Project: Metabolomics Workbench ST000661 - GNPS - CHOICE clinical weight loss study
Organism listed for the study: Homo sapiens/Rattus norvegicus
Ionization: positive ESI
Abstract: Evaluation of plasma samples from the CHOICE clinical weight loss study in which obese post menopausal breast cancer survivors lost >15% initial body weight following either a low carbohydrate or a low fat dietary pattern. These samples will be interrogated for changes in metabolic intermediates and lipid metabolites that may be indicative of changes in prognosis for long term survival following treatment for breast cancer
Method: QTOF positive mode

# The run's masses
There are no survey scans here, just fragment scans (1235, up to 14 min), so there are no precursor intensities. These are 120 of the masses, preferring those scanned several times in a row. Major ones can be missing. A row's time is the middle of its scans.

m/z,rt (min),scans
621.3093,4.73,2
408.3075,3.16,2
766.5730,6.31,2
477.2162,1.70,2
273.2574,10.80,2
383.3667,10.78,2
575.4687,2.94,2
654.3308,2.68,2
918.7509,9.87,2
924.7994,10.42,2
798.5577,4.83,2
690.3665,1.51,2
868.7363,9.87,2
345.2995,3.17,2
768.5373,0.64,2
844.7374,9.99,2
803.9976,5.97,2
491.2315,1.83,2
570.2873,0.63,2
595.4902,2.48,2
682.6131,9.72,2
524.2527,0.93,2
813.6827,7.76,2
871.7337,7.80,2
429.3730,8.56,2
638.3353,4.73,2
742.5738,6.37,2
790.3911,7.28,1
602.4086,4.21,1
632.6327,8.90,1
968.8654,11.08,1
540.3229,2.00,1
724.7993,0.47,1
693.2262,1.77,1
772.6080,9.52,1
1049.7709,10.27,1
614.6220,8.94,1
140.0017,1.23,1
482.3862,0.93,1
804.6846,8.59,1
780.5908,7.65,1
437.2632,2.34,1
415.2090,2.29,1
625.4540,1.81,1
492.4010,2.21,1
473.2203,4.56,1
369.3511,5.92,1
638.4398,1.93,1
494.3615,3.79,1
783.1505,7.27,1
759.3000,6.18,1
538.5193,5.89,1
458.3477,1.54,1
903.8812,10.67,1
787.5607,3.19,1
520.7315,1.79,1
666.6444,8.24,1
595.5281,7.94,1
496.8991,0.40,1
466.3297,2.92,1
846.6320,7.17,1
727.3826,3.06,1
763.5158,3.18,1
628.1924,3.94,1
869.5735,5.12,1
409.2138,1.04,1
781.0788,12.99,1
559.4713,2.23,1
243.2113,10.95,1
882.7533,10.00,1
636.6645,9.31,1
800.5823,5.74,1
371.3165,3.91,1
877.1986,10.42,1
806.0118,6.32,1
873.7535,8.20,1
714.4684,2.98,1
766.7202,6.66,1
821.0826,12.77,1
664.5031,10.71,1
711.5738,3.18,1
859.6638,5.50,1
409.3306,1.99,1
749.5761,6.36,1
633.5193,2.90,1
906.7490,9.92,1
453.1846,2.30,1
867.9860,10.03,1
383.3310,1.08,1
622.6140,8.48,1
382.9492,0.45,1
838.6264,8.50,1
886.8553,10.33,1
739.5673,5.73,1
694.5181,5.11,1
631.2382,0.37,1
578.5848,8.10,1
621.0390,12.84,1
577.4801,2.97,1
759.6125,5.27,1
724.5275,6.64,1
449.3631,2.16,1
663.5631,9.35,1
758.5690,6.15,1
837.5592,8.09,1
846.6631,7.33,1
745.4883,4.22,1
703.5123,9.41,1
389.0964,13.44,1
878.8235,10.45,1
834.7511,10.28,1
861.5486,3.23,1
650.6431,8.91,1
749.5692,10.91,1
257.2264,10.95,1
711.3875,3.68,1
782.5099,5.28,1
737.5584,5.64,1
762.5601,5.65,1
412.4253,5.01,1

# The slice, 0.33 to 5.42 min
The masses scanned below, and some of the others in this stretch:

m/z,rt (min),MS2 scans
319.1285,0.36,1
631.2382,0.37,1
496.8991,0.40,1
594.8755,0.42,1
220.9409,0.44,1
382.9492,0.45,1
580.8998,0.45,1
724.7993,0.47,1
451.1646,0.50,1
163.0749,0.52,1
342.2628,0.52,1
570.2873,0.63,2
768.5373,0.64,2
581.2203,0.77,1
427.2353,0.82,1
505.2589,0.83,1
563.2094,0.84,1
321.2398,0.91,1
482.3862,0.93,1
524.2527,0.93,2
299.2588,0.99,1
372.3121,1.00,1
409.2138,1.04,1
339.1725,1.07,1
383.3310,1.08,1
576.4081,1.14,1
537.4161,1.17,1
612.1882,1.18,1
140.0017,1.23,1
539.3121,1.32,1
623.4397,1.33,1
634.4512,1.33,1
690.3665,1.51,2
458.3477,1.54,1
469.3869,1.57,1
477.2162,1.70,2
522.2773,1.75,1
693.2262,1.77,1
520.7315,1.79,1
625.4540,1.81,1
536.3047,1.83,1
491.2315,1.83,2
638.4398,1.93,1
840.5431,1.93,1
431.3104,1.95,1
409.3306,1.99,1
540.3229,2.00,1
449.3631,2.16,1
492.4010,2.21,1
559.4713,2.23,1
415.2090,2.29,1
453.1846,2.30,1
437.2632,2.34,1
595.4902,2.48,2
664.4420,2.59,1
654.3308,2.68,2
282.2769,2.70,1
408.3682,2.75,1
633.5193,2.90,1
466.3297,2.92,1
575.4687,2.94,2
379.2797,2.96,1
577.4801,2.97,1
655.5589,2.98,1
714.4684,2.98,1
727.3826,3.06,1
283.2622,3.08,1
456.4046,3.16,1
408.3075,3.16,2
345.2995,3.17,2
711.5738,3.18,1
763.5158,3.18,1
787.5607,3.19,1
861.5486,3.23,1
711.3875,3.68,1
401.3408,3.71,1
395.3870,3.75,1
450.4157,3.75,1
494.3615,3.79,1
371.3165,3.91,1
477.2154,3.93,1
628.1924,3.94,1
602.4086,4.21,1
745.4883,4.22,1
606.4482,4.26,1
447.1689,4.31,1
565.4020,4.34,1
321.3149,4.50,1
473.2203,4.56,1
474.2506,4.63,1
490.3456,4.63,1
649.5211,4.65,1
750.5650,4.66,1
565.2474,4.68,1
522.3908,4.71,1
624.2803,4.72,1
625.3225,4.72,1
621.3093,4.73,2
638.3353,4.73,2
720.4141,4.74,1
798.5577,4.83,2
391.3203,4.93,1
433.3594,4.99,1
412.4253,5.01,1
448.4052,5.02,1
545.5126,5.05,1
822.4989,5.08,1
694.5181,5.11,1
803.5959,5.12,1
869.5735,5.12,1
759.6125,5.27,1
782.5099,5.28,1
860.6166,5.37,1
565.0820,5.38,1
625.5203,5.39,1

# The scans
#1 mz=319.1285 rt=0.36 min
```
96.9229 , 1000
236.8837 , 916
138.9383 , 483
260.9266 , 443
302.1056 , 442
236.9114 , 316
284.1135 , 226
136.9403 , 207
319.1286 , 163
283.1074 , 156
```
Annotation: Ion formula C16H19N2O5+; adduct and structure open. This scan alone may not settle the call.

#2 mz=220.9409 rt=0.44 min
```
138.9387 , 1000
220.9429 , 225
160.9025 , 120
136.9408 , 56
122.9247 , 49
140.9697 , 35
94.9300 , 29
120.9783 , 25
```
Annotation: Likely inorganic or metal-containing ion. Confidence 0.80.

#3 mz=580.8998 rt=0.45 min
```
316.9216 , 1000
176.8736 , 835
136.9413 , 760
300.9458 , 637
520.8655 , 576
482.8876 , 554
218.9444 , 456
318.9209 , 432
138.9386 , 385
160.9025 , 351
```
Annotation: Likely inorganic or metal-containing ion. Confidence 0.65.

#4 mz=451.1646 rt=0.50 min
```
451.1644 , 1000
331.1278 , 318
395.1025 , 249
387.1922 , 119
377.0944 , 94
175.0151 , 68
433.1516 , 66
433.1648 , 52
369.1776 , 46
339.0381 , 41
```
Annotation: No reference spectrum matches. Tentative formulas, best first: C21H28N2O7P+ 0.09. Mass differences fit C4H8 to 395.1025.

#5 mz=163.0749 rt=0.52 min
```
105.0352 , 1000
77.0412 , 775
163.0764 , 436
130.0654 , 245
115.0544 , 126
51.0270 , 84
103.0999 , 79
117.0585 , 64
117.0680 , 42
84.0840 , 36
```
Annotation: Ion formula C10H11O2+; adduct and structure open. This scan alone may not settle the call. Much of the strong signal is not assigned to this ion.

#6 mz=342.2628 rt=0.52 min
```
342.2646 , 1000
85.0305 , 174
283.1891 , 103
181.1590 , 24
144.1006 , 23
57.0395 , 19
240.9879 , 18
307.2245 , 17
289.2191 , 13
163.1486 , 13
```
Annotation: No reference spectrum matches. Formula: undetermined. Mass differences fit C3H9N to 283.1891. Small ions: 163.1486 C12H19+.

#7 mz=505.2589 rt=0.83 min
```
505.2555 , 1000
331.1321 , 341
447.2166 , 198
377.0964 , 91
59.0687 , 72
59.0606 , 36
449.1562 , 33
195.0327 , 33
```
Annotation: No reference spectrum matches. Tentative formulas, best first: C27H38KN4O3+ 0.51. The first would be C27H38N4O3 as [M+K]+. Under C27H38KN4O3+: assigned ions: 447.2166 C24H32KN4O2+, 331.1321 C18H20KN4+, 195.0327 C10H8KN2+, 59.0606 C2H7N2+.

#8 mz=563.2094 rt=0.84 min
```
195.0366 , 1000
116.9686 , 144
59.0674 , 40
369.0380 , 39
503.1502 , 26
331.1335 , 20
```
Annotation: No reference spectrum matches. Tentative formulas, best first: C31H30F3N4OS+ 0.14.

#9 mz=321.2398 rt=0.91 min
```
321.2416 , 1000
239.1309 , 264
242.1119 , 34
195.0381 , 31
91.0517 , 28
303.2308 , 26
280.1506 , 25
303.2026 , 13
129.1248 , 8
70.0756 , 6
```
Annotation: Ion formula C18H34NaO3+; adduct and structure open. This ion alone may not settle the call.

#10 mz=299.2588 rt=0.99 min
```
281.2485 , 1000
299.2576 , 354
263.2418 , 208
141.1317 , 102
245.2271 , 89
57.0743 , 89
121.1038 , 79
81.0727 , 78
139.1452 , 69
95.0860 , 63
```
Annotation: Ion formula C18H35O3+; adduct and structure open. This scan alone may not settle the call. Confidence 0.95.
Candidates for C18H34O3 [M+H]+, with the chance of each: 10-Oxooctadecanoic acid, CCCCCCCCC(=O)CCCCCCCCC(=O)O (17%) | 12-Oxooctadecanoic acid, CCCCCCC(=O)CCCCCCCCCCC(=O)O (9%) | 9-Oxooctadecanoic acid, CCCCCCCCCC(=O)CCCCCCCC(=O)O (4%) | 11-Oxooctadecanoic acid, CCCCCCCC(=O)CCCCCCCCCC(=O)O (3%) | none of these (67%)
Peak formulas, by exact mass: 95.0860: C7H11+ | 245.2271: C18H29+ (3 H2O lost) | 281.2485: C18H33O2+ (H2O lost) | 299.2576: C18H35O3+ (precursor)

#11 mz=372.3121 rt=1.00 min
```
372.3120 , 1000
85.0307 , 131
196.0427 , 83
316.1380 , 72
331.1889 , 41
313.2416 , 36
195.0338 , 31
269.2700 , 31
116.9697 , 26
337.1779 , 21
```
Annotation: Ion formula C21H42NO4+; adduct and structure open.

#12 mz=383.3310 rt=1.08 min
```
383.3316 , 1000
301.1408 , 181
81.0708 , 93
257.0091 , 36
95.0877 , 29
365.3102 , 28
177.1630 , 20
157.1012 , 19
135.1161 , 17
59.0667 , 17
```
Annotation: Ion formula probably C27H43O+. This scan alone may not settle the call.

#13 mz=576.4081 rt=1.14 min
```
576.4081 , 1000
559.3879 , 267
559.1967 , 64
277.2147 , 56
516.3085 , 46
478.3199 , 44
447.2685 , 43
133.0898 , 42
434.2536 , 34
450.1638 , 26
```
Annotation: Tentatively Anapoe-X-114, CC(C)(C)CC(C)(C)c1ccc(OCCOCCOCCOCCOCCOCCOCCOCCO)cc1 (C30H54O9, [M+NH4]+). This scan alone may not settle the call. Confidence 0.54.
Candidates for C30H54O9 [M+NH4]+, with the chance of each: Anapoe-X-114, CC(C)(C)CC(C)(C)c1ccc(OCCOCCOCCOCCOCCOCCOCCOCCO)cc1 (54%) | CCCCCCCCc1ccc(OCCOCCOCCOCCOCCOCCOCCOCCO)cc1 (4%) | none of these (42%)
Peak formulas, by exact mass: 478.3199: C27H44NO6+ | 559.3879: C30H55O9+ (NH3 lost) | 576.4081: C30H58NO9+ (precursor)

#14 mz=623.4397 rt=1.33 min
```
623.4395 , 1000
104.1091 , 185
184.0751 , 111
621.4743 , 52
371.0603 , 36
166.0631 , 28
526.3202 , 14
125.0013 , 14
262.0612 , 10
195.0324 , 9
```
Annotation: Ion formula probably C31H64N2O8P+.

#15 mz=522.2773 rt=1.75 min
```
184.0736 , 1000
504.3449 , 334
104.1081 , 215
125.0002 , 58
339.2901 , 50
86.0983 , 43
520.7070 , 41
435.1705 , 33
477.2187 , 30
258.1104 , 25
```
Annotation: Ion formula probably C22H46NNaO9P+. This ion alone may not settle the call. Confidence 0.56.
Peak formulas, by exact mass: 104.1081: C5H14NO+

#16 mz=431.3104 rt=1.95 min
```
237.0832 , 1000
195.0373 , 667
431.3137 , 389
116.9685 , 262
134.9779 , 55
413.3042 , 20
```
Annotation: Ion formula probably C25H44NaO4+. This ion alone may not settle the call. Much of the strong signal is not assigned to this ion.

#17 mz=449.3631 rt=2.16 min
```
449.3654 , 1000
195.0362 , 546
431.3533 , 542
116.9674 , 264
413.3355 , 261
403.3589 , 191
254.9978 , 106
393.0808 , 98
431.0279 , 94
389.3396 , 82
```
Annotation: Ion formula probably C28H49O4+. This scan alone may not settle the call.

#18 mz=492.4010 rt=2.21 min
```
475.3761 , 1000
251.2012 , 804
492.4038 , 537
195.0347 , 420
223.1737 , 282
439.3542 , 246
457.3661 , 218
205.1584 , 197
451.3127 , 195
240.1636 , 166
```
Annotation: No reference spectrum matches. Formula: undetermined. Mass differences fit NH3 to 475.3761, H2O + NH3 to 457.3661.

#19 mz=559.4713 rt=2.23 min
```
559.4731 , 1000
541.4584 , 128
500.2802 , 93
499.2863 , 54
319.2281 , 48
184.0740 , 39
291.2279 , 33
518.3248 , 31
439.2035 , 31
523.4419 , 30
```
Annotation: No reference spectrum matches. Formula: undetermined.

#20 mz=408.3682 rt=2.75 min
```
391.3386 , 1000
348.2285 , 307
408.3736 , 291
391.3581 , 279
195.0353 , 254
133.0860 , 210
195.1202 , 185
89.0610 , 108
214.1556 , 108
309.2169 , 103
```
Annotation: Ion formula probably C22H50NO5+. The call may need more than this one scan.

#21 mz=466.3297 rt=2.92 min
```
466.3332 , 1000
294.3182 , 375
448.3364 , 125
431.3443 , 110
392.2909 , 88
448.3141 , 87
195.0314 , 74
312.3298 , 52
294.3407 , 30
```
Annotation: Likely the lipid LPE O-18:1 (C23H48NO6P, [M+H]+).

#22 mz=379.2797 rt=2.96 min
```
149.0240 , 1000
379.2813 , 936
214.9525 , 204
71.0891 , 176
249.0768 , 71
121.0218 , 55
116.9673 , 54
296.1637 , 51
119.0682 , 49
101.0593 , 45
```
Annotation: Ion formula probably C21H40NaO4+. This ion alone may not settle the call.

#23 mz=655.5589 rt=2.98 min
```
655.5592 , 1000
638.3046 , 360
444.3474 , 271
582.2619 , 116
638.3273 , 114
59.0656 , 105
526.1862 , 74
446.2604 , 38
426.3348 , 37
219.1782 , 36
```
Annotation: Ion formula probably C38H75N2O6+. This ion alone may not settle the call.

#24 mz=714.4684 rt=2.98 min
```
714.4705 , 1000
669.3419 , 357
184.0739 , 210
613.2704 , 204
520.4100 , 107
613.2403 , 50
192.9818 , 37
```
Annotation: Ion formula probably C38H69NO9P+.

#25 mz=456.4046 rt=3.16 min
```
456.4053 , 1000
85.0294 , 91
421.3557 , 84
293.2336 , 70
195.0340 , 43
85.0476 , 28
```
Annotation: Ion formula probably C27H54NO4+.

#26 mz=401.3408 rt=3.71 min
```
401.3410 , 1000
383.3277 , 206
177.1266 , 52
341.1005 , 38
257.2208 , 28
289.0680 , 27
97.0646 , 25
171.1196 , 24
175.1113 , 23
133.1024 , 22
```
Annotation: Ion formula C27H45O2+; adduct and structure open.

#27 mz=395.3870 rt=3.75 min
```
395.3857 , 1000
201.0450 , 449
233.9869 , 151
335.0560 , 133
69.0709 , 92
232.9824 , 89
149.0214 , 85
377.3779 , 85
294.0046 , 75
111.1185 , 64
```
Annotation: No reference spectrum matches. Formula: undetermined. Mass differences fit H2O to 377.3779. Small ions: 69.0709 C5H9+.

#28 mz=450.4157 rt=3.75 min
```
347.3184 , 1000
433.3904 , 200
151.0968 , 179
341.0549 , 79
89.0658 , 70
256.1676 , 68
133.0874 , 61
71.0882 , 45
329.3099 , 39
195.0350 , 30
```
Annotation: Ion formula probably C25H56NO5+. Confidence 0.65.
Peak formulas, by exact mass: 151.0968: C6H15O4+ | 347.3184: C20H43O4+ | 433.3904: C25H53O5+ (NH3 lost)

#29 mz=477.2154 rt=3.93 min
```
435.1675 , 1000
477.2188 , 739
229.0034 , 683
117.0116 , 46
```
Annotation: Ion formula probably C22H39O7P2+. This scan alone may not settle the call.

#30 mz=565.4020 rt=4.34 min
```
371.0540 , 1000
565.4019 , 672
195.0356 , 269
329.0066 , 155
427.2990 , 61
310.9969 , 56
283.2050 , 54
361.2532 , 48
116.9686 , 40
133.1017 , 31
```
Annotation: Ion formula probably C40H53O2+. Much of the strong signal is not assigned to this ion.

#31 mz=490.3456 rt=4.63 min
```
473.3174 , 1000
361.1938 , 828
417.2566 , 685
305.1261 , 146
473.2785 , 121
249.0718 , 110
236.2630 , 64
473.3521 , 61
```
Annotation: Ion formula probably C29H49NO3P+. Confidence 0.64.
Peak formulas, by exact mass: 361.1938: C21H30O3P+ | 417.2566: C25H38O3P+ (C4H11N lost) | 473.3174: C29H46O3P+ (NH3 lost)

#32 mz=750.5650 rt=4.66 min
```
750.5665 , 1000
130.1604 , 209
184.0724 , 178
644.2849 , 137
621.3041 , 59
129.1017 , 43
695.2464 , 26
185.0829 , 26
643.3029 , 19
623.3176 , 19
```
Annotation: Tentatively the lipid PS O-34:0 (C40H80NO9P, [M+H]+). Confidence 0.52.
Peak formulas, by exact mass: 130.1604: C8H20N+ | 185.0829: C12H11NO+• | 750.5665: C40H81NO9P+ (precursor)

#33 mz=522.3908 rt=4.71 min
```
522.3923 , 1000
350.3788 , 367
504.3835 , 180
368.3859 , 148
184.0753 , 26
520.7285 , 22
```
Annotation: Tentatively the lipid LPE O-22:1 (C27H56NO6P, [M+H]+). Confidence 0.90.
Peak formulas, by exact mass: 350.3788: C24H48N+ | 504.3835: C27H55NO5P+ (H2O lost) | 522.3923: C27H57NO6P+ (precursor)

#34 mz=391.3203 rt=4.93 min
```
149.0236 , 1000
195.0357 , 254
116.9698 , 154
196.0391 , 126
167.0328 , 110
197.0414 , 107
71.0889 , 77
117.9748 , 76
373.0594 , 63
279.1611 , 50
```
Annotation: Ion formula probably C25H43O3+. The call may need more than this one scan.

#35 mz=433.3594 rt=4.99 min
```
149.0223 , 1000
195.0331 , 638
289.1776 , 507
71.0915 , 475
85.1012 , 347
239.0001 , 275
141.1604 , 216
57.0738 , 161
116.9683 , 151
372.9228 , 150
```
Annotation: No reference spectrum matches. Formula: undetermined. Small ions: 85.1012 C6H13+.

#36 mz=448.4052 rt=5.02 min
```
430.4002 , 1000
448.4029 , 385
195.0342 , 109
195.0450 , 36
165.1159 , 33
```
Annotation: Ion formula probably C29H52NO2+. What was isolated is the M+2 isotope of that ion.

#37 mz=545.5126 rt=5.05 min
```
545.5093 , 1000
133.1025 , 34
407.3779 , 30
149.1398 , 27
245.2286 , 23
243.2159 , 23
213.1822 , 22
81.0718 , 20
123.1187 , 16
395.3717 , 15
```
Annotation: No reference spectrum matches. Formula: undetermined. Small ions: 149.1398 C5H17N4O+, 133.1025 C10H13+.

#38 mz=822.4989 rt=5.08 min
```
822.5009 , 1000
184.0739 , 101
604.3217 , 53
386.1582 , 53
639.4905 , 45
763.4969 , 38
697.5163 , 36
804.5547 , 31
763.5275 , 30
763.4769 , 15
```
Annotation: Ion formula probably C46H74NNaO8P+. This ion alone may not settle the call. Confidence 0.66.
Peak formulas, by exact mass: 604.3217: C34H48NNaO5P+ | 822.5009: C46H74NNaO8P+ (precursor)

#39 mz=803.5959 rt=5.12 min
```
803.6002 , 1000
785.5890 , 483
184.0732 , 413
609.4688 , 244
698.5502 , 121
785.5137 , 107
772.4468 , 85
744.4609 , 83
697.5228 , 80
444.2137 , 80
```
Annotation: Ion formula probably C44H85NO9P+. What was isolated is the M+1 isotope of that ion.

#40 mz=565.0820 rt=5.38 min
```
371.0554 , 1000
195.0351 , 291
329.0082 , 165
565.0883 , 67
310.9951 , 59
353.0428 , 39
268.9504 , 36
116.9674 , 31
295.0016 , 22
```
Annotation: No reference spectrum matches. Tentative formulas, best first: C27H22N2O8PS+ 0.13; C16H27N2O16P2+ 0.09.

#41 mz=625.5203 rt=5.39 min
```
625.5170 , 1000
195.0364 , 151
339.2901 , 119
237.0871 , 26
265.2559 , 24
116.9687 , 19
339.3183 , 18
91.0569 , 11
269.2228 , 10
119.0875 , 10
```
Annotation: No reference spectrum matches. Formula: undetermined.

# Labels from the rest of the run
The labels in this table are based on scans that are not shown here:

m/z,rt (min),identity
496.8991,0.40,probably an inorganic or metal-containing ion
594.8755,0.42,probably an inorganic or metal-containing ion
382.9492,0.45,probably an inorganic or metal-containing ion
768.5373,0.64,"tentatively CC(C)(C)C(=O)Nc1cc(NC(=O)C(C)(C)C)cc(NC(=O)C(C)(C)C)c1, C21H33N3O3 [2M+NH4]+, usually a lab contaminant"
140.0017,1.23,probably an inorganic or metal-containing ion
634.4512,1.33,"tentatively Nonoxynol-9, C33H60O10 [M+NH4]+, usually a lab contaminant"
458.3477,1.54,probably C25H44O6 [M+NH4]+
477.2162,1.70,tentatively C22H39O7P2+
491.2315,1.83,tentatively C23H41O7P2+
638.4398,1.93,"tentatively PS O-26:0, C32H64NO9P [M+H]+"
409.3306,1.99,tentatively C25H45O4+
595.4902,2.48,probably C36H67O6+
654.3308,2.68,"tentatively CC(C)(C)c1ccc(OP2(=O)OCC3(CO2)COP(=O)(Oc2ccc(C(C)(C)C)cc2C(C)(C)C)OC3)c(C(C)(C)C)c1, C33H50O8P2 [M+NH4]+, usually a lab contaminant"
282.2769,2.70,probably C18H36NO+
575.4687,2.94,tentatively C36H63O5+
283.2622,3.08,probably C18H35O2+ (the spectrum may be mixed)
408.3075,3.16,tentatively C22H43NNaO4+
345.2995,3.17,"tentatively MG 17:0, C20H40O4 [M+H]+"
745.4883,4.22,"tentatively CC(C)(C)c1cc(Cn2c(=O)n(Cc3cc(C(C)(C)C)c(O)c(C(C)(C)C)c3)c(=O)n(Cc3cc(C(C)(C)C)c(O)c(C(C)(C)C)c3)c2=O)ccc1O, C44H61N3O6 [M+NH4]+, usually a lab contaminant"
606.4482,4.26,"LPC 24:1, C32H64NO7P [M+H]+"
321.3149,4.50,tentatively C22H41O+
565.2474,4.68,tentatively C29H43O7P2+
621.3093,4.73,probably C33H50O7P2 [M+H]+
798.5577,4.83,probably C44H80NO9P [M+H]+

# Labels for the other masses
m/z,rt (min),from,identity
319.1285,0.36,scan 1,probably C16H19N2O5+
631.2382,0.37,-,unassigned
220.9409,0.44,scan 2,probably an inorganic or metal-containing ion
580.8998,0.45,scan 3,probably an inorganic or metal-containing ion
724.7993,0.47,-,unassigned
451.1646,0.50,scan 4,unassigned
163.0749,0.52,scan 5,probably C10H11O2+ (the spectrum may be mixed)
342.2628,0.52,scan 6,unassigned
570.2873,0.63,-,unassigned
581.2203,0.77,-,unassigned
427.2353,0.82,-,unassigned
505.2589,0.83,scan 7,unassigned
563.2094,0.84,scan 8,unassigned
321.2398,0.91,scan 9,probably C18H34NaO3+
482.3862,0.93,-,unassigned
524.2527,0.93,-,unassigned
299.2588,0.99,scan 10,probably C18H35O3+
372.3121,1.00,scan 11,probably C21H42NO4+
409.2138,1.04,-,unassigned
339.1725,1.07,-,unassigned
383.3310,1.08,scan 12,tentatively C27H43O+
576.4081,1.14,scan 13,"tentatively Anapoe-X-114, C30H54O9 [M+NH4]+, usually a lab contaminant"
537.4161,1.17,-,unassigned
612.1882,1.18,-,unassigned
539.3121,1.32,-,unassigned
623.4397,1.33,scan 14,tentatively C31H64N2O8P+
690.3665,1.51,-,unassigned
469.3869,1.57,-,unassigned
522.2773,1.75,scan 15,tentatively C22H46NNaO9P+
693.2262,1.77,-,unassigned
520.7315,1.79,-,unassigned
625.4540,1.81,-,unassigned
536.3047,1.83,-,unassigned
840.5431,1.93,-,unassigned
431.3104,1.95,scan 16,tentatively C25H44NaO4+ (the spectrum may be mixed)
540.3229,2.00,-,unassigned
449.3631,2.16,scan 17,tentatively C28H49O4+
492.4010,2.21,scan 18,unassigned
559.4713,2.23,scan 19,unassigned
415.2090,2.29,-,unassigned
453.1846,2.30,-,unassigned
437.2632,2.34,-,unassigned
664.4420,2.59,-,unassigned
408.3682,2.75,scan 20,tentatively C22H50NO5+
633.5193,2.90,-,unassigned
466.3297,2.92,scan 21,"likely LPE O-18:1, C23H48NO6P [M+H]+"
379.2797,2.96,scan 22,tentatively C21H40NaO4+
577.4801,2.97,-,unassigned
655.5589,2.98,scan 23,tentatively C38H75N2O6+
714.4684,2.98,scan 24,tentatively C38H69NO9P+
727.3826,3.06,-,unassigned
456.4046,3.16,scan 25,tentatively C27H54NO4+
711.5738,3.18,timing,probably [2M+Na]+ of the molecule that gives 345.2995 (tentatively MG 17:0)
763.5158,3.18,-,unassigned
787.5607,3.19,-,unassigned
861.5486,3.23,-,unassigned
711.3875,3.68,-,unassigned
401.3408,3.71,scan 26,probably C27H45O2+
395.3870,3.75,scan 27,unassigned
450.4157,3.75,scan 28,tentatively C25H56NO5+
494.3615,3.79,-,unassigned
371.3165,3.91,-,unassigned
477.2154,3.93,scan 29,tentatively C22H39O7P2+
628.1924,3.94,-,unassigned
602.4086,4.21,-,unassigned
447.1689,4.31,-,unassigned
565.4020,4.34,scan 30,tentatively C40H53O2+ (the spectrum may be mixed)
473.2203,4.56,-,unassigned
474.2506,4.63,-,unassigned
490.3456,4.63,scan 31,tentatively C29H49NO3P+
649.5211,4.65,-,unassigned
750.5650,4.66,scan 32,"tentatively PS O-34:0, C40H80NO9P [M+H]+"
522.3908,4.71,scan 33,"tentatively LPE O-22:1, C27H56NO6P [M+H]+"
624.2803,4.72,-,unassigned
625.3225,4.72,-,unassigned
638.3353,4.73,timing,probably [M+NH4]+ of the molecule that gives 621.3093 (C33H50O7P2)
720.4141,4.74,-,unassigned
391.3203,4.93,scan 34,tentatively C25H43O3+
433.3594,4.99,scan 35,unassigned
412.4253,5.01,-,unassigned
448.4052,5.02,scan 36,perhaps an isotope peak of C29H52NO2+
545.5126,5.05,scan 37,unassigned
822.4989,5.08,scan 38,tentatively C46H74NNaO8P+
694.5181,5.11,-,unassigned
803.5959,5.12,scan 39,perhaps an isotope peak of C44H85NO9P+
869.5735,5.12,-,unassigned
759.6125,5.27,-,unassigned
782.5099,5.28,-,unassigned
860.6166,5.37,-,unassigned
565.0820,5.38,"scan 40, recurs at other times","unassigned (perhaps background, or a peak's tail)"
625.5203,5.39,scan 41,unassigned

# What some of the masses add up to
- At 3.17 min, 2 masses probably come from one molecule, tentatively MG 17:0 (C20H40O4): 345.2995 [M+H]+ and 711.5738 [2M+Na]+.
- At 4.73 min, 2 masses probably come from one molecule, C33H50O7P2: 621.3093 [M+H]+ and 638.3353 [M+NH4]+.